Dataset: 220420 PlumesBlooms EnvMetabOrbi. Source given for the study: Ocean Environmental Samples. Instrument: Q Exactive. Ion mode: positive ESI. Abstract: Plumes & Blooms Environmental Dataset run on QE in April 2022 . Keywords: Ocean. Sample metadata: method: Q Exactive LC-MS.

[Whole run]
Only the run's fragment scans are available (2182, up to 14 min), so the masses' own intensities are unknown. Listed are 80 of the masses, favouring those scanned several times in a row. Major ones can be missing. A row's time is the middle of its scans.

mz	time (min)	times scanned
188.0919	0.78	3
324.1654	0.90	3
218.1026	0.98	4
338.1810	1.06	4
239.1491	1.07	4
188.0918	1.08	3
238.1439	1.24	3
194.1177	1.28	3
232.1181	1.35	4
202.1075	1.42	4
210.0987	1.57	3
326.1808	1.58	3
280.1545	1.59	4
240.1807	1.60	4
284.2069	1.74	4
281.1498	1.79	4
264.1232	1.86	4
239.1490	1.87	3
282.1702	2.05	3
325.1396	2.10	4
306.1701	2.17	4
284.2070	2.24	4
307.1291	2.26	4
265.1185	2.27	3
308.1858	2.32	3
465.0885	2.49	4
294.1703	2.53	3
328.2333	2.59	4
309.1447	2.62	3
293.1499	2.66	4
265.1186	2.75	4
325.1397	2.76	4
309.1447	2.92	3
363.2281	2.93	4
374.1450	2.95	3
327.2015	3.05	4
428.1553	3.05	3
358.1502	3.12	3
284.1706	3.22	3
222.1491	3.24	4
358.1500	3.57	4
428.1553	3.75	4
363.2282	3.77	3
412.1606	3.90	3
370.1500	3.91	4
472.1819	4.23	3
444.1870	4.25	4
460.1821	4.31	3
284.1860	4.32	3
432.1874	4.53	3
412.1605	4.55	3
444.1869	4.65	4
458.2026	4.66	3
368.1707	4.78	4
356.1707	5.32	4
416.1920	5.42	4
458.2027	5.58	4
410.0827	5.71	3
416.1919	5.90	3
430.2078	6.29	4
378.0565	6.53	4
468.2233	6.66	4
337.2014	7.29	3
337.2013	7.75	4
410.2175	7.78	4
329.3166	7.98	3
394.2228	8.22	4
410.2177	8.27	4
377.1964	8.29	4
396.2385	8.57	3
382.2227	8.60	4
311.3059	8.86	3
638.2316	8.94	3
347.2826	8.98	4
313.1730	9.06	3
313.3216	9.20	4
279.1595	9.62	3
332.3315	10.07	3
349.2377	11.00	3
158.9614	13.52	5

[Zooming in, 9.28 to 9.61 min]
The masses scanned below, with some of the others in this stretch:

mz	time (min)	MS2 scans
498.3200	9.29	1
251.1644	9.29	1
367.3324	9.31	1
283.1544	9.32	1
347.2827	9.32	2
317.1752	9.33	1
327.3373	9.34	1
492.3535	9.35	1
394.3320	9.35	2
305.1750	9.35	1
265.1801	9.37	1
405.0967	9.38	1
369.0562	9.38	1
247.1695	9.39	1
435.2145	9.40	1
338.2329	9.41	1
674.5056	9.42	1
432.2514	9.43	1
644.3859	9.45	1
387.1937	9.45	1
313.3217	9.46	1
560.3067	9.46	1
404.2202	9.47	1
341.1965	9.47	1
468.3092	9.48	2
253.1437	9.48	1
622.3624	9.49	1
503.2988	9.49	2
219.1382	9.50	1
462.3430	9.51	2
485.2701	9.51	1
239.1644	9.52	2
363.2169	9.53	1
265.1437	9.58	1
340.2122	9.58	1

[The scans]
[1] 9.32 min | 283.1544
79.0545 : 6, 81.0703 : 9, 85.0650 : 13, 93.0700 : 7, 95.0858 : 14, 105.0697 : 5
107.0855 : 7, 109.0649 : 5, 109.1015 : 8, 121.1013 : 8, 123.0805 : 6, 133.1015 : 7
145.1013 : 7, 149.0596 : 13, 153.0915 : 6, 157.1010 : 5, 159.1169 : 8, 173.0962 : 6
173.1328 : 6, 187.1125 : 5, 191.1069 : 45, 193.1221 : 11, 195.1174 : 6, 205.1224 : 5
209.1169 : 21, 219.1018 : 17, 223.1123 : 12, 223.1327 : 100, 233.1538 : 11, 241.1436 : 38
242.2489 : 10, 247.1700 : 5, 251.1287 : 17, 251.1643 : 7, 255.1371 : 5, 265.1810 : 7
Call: Likely formula C15H22O5 ([M+H]+, ion C15H23O5+). Confidence 0.84.
Peaks:
  79.0545 = C6H7+
  81.0703 = C6H9+
  85.0650 = C5H9O+
  93.0700 = C7H9+
  95.0858 = C7H11+
  105.0697 = C8H9+
  107.0855 = C8H11+
  109.0649 = C7H9O+
  109.1015 = C8H13+
  121.1013 = C9H13+
  123.0805 = C8H11O+
  133.1015 = C10H13+
  145.1013 = C11H13+
  149.0596 = C9H9O2+
  153.0915 = C9H13O2+
  157.1010 = C12H13+
  159.1169 = C12H15+
  173.0962 = C12H13O+
  173.1328 = C13H17+
  187.1125 = C13H15O+
  191.1069 = C12H15O2+ (loss of C3H8O3)
  193.1221 = C12H17O2+ (loss of C3H6O3)
  205.1224 = C13H17O2+ (loss of C2H6O3)
  209.1169 = C12H17O3+ (loss of C3H6O2)
  219.1018 = C13H15O3+
  223.1327 = C13H19O3+ (loss of C2H4O2)
  241.1436 = C13H21O4+ (loss of C2H2O)
  251.1287 = C14H19O4+ (loss of CH4O)

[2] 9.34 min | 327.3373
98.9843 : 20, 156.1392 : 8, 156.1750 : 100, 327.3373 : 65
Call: Likely formula C20H42N2O ([M+H]+, ion C20H43N2O+). Confidence 0.72.
Peaks:
  156.1392 = C9H18NO+
  156.1750 = C10H22N+
  327.3373 = C20H43N2O+ precursor

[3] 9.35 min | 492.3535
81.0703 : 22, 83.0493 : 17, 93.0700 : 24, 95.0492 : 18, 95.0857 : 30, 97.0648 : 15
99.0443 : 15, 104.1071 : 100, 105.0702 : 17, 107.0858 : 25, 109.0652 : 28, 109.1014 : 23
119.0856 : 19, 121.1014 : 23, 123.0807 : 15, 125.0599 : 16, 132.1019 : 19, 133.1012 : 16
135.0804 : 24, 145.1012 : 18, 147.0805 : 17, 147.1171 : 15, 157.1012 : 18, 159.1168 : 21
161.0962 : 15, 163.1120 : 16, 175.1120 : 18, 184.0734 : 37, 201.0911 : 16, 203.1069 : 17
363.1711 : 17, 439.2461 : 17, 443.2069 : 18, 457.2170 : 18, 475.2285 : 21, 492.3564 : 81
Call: Fragments with one fitting formula: 163.1120 C11H15O+, 159.1168 C12H15+, 157.1012 C12H13+, 147.1171 C11H15+, 145.1012 C11H13+, 135.0804 C9H11O+, 133.1012 C10H13+, 132.1019 C6H14NO2+, 125.0599 C7H9O2+, 123.0807 C8H11O+, 121.1014 C9H13+, 119.0856 C9H11+, 109.1014 C8H13+, 109.0652 C7H9O+, 107.0858 C8H11+, 105.0702 C8H9+, 104.1071 C5H14NO+, 99.0443 C5H7O2+, 97.0648 C6H9O+, 95.0857 C7H11+, 95.0492 C6H7O+, 93.0700 C7H9+, 83.0493 C5H7O+, 81.0703 C6H9+. Commonly read as 104.1071 (choline), though other structures fit. No formula scored well. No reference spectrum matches.

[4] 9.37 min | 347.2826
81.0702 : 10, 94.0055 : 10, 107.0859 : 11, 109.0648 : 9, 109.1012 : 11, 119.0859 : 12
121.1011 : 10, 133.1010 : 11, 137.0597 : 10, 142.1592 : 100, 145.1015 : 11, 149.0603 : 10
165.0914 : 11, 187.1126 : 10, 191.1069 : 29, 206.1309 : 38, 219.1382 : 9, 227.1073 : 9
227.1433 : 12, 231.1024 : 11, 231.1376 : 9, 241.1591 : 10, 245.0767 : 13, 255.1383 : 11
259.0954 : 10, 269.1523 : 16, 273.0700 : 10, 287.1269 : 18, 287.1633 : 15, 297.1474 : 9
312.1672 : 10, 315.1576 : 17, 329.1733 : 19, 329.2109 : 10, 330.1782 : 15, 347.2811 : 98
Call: Fragments with one fitting formula: 145.1015 C11H13+, 142.1592 C9H20N+, 133.1010 C10H13+, 121.1011 C9H13+, 119.0859 C9H11+, 109.1012 C8H13+, 109.0648 C7H9O+, 107.0859 C8H11+, 81.0702 C6H9+. No formula scored well. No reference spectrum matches.

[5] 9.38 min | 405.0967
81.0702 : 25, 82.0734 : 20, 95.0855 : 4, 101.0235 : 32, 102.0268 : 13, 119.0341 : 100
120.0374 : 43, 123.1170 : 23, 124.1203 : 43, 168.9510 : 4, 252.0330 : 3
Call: Fragments with one fitting formula: 123.1170 C9H15+, 119.0341 C4H7O4+, 101.0235 C4H5O3+, 81.0702 C6H9+. No formula scored well. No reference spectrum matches.

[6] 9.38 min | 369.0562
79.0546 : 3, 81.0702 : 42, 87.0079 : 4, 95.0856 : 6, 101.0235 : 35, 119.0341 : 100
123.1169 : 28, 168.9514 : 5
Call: Fragments with one fitting formula: 123.1169 C9H15+, 119.0341 C4H7O4+, 101.0235 C4H5O3+, 95.0856 C7H11+, 81.0702 C6H9+. Candidate ion formulas, none certain: C17H18ClO5S+, score 0.20. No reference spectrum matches.

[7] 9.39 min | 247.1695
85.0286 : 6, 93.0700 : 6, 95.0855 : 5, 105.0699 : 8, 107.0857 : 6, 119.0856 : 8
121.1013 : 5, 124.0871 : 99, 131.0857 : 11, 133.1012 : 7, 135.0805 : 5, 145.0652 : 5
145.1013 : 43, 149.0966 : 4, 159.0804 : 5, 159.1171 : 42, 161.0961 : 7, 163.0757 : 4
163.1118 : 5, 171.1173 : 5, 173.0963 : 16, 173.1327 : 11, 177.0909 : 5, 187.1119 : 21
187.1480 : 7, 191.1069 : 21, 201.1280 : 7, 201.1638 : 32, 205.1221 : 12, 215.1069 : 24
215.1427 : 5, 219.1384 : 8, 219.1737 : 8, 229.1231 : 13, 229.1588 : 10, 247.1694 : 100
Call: Composition C16H23O2+; not identified further. Confidence 1.00.
Peaks:
  85.0286 = C4H5O2+
  93.0700 = C7H9+
  95.0855 = C7H11+
  105.0699 = C8H9+
  107.0857 = C8H11+
  119.0856 = C9H11+
  121.1013 = C9H13+
  131.0857 = C10H11+
  133.1012 = C10H13+
  135.0805 = C9H11O+
  145.0652 = C10H9O+
  145.1013 = C11H13+
  149.0966 = C10H13O+ (loss of C6H10O)
  159.0804 = C11H11O+ (loss of C5H12O)
  159.1171 = C12H15+ (loss of C4H8O2)
  161.0961 = C11H13O+ (loss of C5H10O)
  163.0757 = C10H11O2+ (loss of C6H12)
  163.1118 = C11H15O+ (loss of C5H8O)
  171.1173 = C13H15+ (loss of C3H8O2)
  173.0963 = C12H13O+ (loss of C4H10O)
  173.1327 = C13H17+ (loss of C3H6O2)
  177.0909 = C11H13O2+ (loss of C5H10)
  187.1119 = C13H15O+ (loss of C3H8O)
  187.1480 = C14H19+ (loss of C2H4O2)
  191.1069 = C12H15O2+ (loss of C4H8)
  201.1280 = C14H17O+ (loss of C2H6O)
  201.1638 = C15H21+ (loss of CH2O2)
  205.1221 = C13H17O2+ (loss of C3H6)
  215.1427 = C15H19O+ (loss of CH4O)
  219.1384 = C14H19O2+ (loss of C2H4)
  229.1588 = C16H21O+ (loss of H2O)
  247.1694 = C16H23O2+ precursor

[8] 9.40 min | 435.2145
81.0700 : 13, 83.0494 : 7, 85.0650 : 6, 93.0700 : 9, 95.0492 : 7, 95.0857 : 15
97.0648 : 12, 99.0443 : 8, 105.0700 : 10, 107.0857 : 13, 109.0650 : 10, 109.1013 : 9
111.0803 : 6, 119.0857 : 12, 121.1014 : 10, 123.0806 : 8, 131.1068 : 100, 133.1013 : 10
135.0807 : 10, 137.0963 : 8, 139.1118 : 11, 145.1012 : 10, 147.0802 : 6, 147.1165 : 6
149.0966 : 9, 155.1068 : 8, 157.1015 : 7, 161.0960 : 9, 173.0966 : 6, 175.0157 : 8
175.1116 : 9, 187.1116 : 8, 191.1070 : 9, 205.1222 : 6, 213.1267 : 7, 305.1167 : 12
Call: Fragments with one fitting formula: 161.0960 C11H13O+, 157.1015 C12H13+, 155.1068 C9H15O2+, 149.0966 C10H13O+, 147.0802 C10H11O+, 145.1012 C11H13+, 139.1118 C9H15O+, 137.0963 C9H13O+, 135.0807 C9H11O+, 133.1013 C10H13+, 131.1068 C7H15O2+, 123.0806 C8H11O+, 121.1014 C9H13+, 119.0857 C9H11+, 111.0803 C7H11O+, 109.1013 C8H13+, 109.0650 C7H9O+, 107.0857 C8H11+, 105.0700 C8H9+, 99.0443 C5H7O2+, 97.0648 C6H9O+, 95.0857 C7H11+, 95.0492 C6H7O+, 93.0700 C7H9+, 85.0650 C5H9O+, 83.0494 C5H7O+, 81.0700 C6H9+. Candidate ion formulas, none certain: C25H32NaO5+, score 0.08. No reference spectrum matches.

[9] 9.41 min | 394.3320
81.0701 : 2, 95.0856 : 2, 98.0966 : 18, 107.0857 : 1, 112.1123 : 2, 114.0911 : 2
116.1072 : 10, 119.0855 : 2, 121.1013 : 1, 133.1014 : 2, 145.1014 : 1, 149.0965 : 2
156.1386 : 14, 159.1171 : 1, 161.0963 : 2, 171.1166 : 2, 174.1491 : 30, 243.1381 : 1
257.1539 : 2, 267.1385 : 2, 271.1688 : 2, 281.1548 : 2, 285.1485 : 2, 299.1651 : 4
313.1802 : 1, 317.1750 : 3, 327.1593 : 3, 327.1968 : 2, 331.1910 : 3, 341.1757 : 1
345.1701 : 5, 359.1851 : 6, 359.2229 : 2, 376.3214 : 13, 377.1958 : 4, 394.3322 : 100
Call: Likely formula C24H43NO3 ([M+H]+, ion C24H44NO3+). Confidence 0.86.
Peaks:
  81.0701 = C6H9+
  95.0856 = C7H11+
  98.0966 = C6H12N+
  107.0857 = C8H11+
  112.1123 = C7H14N+
  114.0911 = C6H12NO+
  116.1072 = C6H14NO+
  119.0855 = C9H11+
  121.1013 = C9H13+
  133.1014 = C10H13+
  145.1014 = C11H13+
  149.0965 = C10H13O+
  156.1386 = C9H18NO+
  159.1171 = C12H15+
  161.0963 = C11H13O+
  171.1166 = C13H15+
  174.1491 = C9H20NO2+
  376.3214 = C24H42NO2+ (loss of H2O)
  394.3322 = C24H44NO3+ precursor

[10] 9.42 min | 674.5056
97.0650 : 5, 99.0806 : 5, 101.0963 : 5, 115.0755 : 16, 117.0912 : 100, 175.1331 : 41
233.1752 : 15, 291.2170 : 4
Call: [M+NH4]+ of C33H68O12, probably PPG (11), CC(O)COC(C)COC(C)COC(C)COC(C)COC(C)COC(C)COC(C)COC(C)COC(C)COC(C)CO. Confidence 0.71. Likely class: Organooxygen compounds.
Peaks:
  97.0650 = C6H9O+
  99.0806 = C6H11O+
  101.0963 = C6H13O+
  115.0755 = C6H11O2+
  117.0912 = C6H13O2+
  175.1331 = C9H19O3+
  233.1752 = C12H25O4+
Structure candidates for C33H68O12 [M+NH4]+, most likely first:
  PPG (11), CC(O)COC(C)COC(C)COC(C)COC(C)COC(C)COC(C)COC(C)COC(C)COC(C)COC(C)CO 0.71
  other 0.29

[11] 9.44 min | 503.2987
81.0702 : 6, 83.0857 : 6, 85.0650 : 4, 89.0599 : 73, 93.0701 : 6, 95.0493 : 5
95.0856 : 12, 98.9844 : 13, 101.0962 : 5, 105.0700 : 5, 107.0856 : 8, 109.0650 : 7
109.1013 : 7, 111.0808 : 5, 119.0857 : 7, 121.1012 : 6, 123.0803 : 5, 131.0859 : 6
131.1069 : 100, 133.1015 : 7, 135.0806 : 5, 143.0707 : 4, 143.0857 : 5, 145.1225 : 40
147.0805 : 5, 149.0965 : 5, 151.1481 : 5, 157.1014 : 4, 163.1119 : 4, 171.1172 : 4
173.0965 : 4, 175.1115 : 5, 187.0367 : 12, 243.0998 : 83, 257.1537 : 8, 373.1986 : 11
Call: Likely formula C22H47O10P ([M+H]+, ion C22H48O10P+). Confidence 0.86.
Peaks:
  81.0702 = C6H9+
  83.0857 = C6H11+
  85.0650 = C5H9O+
  89.0599 = C4H9O2+
  93.0701 = C7H9+
  95.0493 = C6H7O+
  95.0856 = C7H11+
  98.9844 = H4O4P+
  101.0962 = C6H13O+
  105.0700 = C8H9+
  107.0856 = C8H11+
  109.0650 = C7H9O+
  109.1013 = C8H13+
  111.0808 = C7H11O+
  119.0857 = C9H11+
  121.1012 = C9H13+
  123.0803 = C8H11O+
  131.0859 = C10H11+
  131.1069 = C7H15O2+
  133.1015 = C10H13+
  135.0806 = C9H11O+
  143.0707 = C7H11O3+
  143.0857 = C11H11+
  145.1225 = C8H17O2+
  147.0805 = C10H11O+
  149.0965 = C10H13O+
  151.1481 = C11H19+
  157.1014 = C12H13+
  163.1119 = C11H15O+
  171.1172 = C13H15+
  173.0965 = C12H13O+
  175.1115 = C12H15O+
  187.0367 = C4H12O6P+
  243.0998 = C8H20O6P+
  257.1537 = C17H21O2+
  373.1986 = C15H34O8P+
Structure candidates for C22H47O10P [M+H]+, most likely first:
  CCCCOCCOCCOP(=O)(OCCOCCOCCC)OCCOCCOCCC (in silico) 0.22
  other 0.78

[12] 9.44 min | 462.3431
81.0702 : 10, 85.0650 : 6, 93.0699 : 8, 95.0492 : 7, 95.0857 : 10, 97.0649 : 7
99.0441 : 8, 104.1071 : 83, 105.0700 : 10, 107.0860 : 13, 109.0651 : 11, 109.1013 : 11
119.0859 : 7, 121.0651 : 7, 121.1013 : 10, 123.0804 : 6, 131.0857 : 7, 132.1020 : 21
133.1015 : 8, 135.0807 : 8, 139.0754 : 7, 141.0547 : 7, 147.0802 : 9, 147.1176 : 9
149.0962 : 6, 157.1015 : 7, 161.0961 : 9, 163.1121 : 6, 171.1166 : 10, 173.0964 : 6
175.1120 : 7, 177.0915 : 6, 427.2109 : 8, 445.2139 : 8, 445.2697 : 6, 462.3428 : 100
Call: Tentatively LDGCC 14:0, CCCCCCCCCCCCCC(=O)OCC(O)COC(OCC[N+](C)(C)C)C(=O)[O-] or a related isomer (C24H47NO7, [M+H]+). Confidence 0.60.
Peaks:
  81.0702 = C6H9+
  85.0650 = C5H9O+
  93.0699 = C7H9+
  95.0492 = C6H7O+
  95.0857 = C7H11+
  97.0649 = C6H9O+
  99.0441 = C5H7O2+
  104.1071 = C5H14NO+
  105.0700 = C8H9+
  107.0860 = C8H11+
  109.0651 = C7H9O+
  109.1013 = C8H13+
  119.0859 = C9H11+
  121.0651 = C8H9O+
  121.1013 = C9H13+
  123.0804 = C8H11O+
  131.0857 = C10H11+
  132.1020 = C6H14NO2+
  133.1015 = C10H13+
  135.0807 = C9H11O+
  139.0754 = C8H11O2+
  141.0547 = C7H9O3+
  147.0802 = C10H11O+
  147.1176 = C11H15+
  149.0962 = C10H13O+
  157.1015 = C12H13+
  161.0961 = C11H13O+
  163.1121 = C11H15O+
  171.1166 = C13H15+
  173.0964 = C12H13O+
  175.1120 = C12H15O+
  177.0915 = C11H13O2+
  462.3428 = C24H48NO7+ precursor
Structure candidates for C24H47NO7 [M+H]+, most likely first:
  LDGCC 14:0, CCCCCCCCCCCCCC(=O)OCC(O)COC(OCC[N+](C)(C)C)C(=O)[O-] 0.40
  other 0.60

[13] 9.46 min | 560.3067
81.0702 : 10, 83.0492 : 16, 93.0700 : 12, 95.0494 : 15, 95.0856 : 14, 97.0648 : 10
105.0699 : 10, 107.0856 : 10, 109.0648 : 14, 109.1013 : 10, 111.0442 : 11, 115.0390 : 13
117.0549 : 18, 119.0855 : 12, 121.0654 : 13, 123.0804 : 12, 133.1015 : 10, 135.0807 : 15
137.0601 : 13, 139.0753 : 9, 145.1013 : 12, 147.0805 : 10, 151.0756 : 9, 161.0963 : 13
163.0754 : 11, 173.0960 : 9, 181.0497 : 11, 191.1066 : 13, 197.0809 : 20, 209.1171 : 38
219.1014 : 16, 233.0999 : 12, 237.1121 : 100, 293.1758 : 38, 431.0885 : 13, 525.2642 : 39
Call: Likely formula C27H42O11 ([M+NH4]+, ion C27H46NO11+). Confidence 0.90.
Peaks:
  81.0702 = C6H9+
  83.0492 = C5H7O+
  93.0700 = C7H9+
  95.0494 = C6H7O+
  95.0856 = C7H11+
  97.0648 = C6H9O+
  105.0699 = C8H9+
  107.0856 = C8H11+
  109.0648 = C7H9O+
  109.1013 = C8H13+
  111.0442 = C6H7O2+
  115.0390 = C5H7O3+
  117.0549 = C5H9O3+
  119.0855 = C9H11+
  121.0654 = C8H9O+
  123.0804 = C8H11O+
  133.1015 = C10H13+
  135.0807 = C9H11O+
  137.0601 = C8H9O2+
  139.0753 = C8H11O2+
  145.1013 = C11H13+
  147.0805 = C10H11O+
  151.0756 = C9H11O2+
  161.0963 = C11H13O+
  163.0754 = C10H11O2+
  173.0960 = C12H13O+
  181.0497 = C9H9O4+
  191.1066 = C12H15O2+
  197.0809 = C10H13O4+
  209.1171 = C12H17O3+
  219.1014 = C13H15O3+
  237.1121 = C13H17O4+
  293.1758 = C17H25O4+

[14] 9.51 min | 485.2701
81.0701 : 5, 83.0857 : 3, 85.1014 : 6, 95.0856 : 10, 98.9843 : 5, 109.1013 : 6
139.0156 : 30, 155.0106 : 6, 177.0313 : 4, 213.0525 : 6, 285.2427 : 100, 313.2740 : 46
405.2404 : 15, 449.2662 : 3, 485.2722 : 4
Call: Fragments with one fitting formula: 109.1013 C8H13+, 95.0856 C7H11+, 85.1014 C6H13+, 81.0701 C6H9+. No formula scored well. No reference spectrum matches.

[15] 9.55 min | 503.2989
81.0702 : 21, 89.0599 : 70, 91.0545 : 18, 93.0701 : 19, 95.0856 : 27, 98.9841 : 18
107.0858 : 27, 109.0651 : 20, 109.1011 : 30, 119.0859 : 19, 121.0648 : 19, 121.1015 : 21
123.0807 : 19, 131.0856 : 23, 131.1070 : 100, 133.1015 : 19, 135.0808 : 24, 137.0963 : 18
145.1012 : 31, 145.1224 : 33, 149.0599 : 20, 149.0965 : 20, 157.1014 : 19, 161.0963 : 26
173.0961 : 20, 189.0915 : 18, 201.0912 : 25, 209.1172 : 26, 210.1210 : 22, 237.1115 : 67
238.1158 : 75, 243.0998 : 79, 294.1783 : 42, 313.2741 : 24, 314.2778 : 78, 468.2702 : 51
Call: Likely formula C22H47O10P ([M+H]+, ion C22H48O10P+). This scan alone may not settle the call. Confidence 0.83.
Peaks:
  81.0702 = C6H9+
  89.0599 = C4H9O2+
  91.0545 = C7H7+
  93.0701 = C7H9+
  95.0856 = C7H11+
  98.9841 = H4O4P+
  107.0858 = C8H11+
  109.0651 = C7H9O+
  109.1011 = C8H13+
  119.0859 = C9H11+
  121.0648 = C8H9O+
  121.1015 = C9H13+
  123.0807 = C8H11O+
  131.0856 = C10H11+
  131.1070 = C7H15O2+
  133.1015 = C10H13+
  135.0808 = C9H11O+
  137.0963 = C9H13O+
  145.1012 = C11H13+
  145.1224 = C8H17O2+
  149.0599 = C9H9O2+
  149.0965 = C10H13O+
  157.1014 = C12H13+
  161.0963 = C11H13O+
  173.0961 = C12H13O+
  189.0915 = C12H13O2+
  201.0912 = C13H13O2+
  209.1172 = C12H17O3+
  243.0998 = C8H20O6P+
  313.2741 = C19H37O3+
Structure candidates for C22H47O10P [M+H]+, most likely first:
  CCCCOCCOCCOP(=O)(OCCOCCOCCC)OCCOCCOCCC (in silico) 0.17
  other 0.83

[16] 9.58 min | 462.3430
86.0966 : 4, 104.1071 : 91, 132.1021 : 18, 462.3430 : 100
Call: Tentatively LDGCC 14:0, CCCCCCCCCCCCCC(=O)OCC(O)COC(OCC[N+](C)(C)C)C(=O)[O-] or a related isomer (C24H47NO7, [M+H]+). Confidence 0.63.
Peaks:
  86.0966 = C5H12N+
  104.1071 = C5H14NO+
  132.1021 = C6H14NO2+
  462.3430 = C24H48NO7+ precursor

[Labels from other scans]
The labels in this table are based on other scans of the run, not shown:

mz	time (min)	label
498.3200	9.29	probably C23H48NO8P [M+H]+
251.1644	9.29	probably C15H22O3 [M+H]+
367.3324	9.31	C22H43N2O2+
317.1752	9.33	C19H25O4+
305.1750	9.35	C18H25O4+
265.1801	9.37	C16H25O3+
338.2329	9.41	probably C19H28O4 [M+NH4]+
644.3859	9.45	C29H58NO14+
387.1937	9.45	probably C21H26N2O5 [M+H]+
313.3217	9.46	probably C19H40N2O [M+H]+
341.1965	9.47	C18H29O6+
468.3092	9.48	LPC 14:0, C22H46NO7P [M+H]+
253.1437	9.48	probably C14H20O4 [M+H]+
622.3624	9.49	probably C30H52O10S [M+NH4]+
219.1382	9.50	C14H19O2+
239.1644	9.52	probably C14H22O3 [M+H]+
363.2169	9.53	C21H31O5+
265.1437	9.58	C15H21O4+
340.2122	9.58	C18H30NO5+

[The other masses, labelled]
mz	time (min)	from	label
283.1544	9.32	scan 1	probably C15H22O5 [M+H]+
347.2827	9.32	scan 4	no label
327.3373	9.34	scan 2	probably C20H42N2O [M+H]+
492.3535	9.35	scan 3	no label
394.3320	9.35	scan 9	probably C24H43NO3 [M+H]+
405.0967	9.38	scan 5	no label
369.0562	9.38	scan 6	no label
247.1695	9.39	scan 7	C16H23O2+
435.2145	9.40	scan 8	no label
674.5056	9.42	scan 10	likely PPG (11), C33H68O12 [M+NH4]+, usually a lab contaminant
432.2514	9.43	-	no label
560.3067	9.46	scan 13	probably C27H42O11 [M+NH4]+
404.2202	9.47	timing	probably [M+NH4]+ of the molecule that gives 387.1937 (C21H26N2O5)
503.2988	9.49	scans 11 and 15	probably C22H47O10P [M+H]+
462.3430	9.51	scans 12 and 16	tentatively LDGCC 14:0 or an isomer, C24H47NO7 [M+H]+
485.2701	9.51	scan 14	no label

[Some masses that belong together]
- At 9.45 min, 2 masses probably come from one molecule, C21H26N2O5: 387.1937 [M+H]+ and 404.2202 [M+NH4]+.